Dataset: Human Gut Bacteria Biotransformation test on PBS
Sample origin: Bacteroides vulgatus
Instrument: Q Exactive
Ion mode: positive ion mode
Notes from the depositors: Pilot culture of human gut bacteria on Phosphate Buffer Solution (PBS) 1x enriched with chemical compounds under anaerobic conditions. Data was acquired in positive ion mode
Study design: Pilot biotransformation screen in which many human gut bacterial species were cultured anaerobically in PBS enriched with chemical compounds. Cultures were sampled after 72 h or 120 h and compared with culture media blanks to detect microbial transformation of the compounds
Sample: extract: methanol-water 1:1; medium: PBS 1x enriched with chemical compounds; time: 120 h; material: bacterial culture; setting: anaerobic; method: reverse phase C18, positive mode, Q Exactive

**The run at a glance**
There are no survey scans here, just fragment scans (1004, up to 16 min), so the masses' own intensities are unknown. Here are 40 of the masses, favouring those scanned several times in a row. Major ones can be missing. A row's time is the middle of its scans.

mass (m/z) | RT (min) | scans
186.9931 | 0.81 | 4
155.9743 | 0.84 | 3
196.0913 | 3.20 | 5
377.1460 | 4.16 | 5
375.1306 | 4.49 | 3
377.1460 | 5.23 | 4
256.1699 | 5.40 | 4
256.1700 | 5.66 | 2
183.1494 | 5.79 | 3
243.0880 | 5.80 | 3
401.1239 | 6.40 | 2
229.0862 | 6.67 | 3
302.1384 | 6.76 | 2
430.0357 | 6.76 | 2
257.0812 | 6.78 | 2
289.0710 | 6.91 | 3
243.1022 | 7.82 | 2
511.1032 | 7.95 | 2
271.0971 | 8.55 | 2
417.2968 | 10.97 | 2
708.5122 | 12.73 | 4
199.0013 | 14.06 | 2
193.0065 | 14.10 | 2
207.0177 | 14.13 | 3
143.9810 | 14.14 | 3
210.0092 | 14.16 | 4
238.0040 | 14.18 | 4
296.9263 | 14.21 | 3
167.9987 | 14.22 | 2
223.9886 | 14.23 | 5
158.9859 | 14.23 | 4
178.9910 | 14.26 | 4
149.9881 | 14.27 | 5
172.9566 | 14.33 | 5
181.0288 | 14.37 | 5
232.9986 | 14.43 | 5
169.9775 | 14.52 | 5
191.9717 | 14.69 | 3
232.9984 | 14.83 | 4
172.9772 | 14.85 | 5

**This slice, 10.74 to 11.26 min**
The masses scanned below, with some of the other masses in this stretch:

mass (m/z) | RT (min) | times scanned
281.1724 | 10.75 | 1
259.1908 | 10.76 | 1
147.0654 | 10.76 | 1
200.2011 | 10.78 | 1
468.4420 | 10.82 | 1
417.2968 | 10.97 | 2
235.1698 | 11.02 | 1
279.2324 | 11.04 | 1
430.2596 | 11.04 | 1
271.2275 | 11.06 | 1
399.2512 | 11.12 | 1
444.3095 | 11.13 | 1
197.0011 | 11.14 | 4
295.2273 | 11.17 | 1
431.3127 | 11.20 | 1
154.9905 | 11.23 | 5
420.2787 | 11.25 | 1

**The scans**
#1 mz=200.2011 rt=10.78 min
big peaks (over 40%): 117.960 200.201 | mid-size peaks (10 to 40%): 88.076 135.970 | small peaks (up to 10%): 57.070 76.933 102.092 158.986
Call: C12H26NO+; most likely C12H25NO as [M+H]+. No structure assigned.

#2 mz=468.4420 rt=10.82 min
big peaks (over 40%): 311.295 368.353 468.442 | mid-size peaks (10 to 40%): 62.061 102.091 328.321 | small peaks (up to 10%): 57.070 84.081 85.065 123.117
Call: [M+H]+ of C29H57NO3; probably CCCCCCCCCCCCCCCCCC(=O)OCCN1C(C)(C)CC(O)CC1(C)C or a near isomer. (p = 0.72). Class: Fatty Acyls.
Peak assignments:
  57.070 = C4H9+
  62.061 = C2H8NO+
  84.081 = C5H10N+
  85.065 = C5H9O+
  102.091 = C5H12NO+
  123.117 = C9H15+
  311.295 = C20H39O2+
  328.321 = C20H42NO2+
  368.353 = C23H46NO2+
  468.442 = precursor

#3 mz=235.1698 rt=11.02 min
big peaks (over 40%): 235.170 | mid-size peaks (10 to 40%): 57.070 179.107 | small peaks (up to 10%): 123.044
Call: Likely 3,5-Ditert-butyl-4-hydroxybenzaldehyde, CC(C)(C)c1cc(C=O)cc(C(C)(C)C)c1O (C15H22O2, [M+H]+). (p = 0.88).
Peak assignments:
  57.070 = C4H9+ (piece *C(C)(C)C)
  123.044 = C7H7O2+
  179.107 = C11H15O2+ (piece *c1cc(C=O)cc(C(C)(C)C)c1O)
  235.170 = precursor
Chance of each structure for C15H22O2 [M+H]+:
  3,5-Ditert-butyl-4-hydroxybenzaldehyde, CC(C)(C)c1cc(C=O)cc(C(C)(C)C)c1O, p=0.88
  3,5-Di-tert-butylsalicylaldehyde, CC(C)(C)c1cc(C=O)c(O)c(C(C)(C)C)c1, p=0.06
  other, p=0.06

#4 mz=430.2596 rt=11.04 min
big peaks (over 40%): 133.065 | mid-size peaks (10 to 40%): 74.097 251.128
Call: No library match. Formula candidates: C25H36NO5+, score 0.83. Under C25H36NO5+: fragment formulas: 251.128 C14H19O4+, 133.065 C9H9O+, 74.097 C4H12N+.

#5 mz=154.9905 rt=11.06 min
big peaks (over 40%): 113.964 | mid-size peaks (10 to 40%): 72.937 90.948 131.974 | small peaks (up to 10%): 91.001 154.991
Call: Reads as inorganic or metal-containing ion. (p = 0.80)

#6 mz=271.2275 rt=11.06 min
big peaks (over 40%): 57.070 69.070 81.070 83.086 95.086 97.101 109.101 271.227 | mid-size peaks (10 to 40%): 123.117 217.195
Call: The ion is C16H31O3+. (p = 1.00).
Peak assignments:
  57.070 = C4H9+
  69.070 = C5H9+
  81.070 = C6H9+
  83.086 = C6H11+
  95.086 = C7H11+
  97.101 = C7H13+
  109.101 = C8H13+
  123.117 = C9H15+
  217.195 = C16H25+ (3 H2O lost)
  271.227 = precursor

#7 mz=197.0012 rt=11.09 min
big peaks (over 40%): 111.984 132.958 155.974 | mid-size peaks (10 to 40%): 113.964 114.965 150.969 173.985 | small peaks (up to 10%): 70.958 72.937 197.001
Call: Reads as inorganic or metal-containing ion. (p = 0.80)

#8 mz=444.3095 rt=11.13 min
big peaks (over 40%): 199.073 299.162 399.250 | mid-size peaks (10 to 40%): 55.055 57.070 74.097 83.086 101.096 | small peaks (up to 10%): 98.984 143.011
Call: Ion formula probably C20H47NO7P+. (p = 0.88).
Peak assignments:
  55.055 = C4H7+
  57.070 = C4H9+
  83.086 = C6H11+
  98.984 = H4O4P+
  101.096 = C6H13O+
  143.011 = C2H8O5P+
  199.073 = C6H16O5P+
  299.162 = C12H28O6P+

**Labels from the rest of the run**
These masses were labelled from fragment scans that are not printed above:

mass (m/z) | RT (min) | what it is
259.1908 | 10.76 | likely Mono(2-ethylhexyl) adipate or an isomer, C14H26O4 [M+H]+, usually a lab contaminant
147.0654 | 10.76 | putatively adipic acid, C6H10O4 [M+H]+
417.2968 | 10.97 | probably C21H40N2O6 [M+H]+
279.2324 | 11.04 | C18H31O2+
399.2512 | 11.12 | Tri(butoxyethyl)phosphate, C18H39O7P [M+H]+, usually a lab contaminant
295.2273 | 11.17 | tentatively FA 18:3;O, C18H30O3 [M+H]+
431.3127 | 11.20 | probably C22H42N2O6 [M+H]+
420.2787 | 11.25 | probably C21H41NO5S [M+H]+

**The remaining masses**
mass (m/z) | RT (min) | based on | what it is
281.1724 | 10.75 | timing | probably [M+Na]+ of the molecule that gives 259.1908 (likely Mono(2-ethylhexyl) adipate or an isomer), usually a lab contaminant
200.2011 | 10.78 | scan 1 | probably C12H25NO [M+H]+
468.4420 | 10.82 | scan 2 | likely CCCCCCCCCCCCCCCCCC(=O)OCCN1C(C)(C)CC(O)CC1(C)C or an isomer, C29H57NO3 [M+H]+, usually a lab contaminant
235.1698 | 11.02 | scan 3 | likely 3,5-Ditert-butyl-4-hydroxybenzaldehyde, C15H22O2 [M+H]+, usually a lab contaminant
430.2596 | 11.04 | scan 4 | not assigned
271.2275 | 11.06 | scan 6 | C16H31O3+
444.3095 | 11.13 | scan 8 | tentatively C20H47NO7P+
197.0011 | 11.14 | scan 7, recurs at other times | probably an inorganic or metal-containing ion (perhaps background, or a peak's tail)
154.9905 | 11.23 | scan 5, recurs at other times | probably an inorganic or metal-containing ion (perhaps background, or a peak's tail)

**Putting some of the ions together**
- At 10.76 min, 2 masses probably come from one molecule, likely Mono(2-ethylhexyl) adipate or an isomer (C14H26O4), usually a lab contaminant: 259.1908 [M+H]+ and 281.1724 [M+Na]+.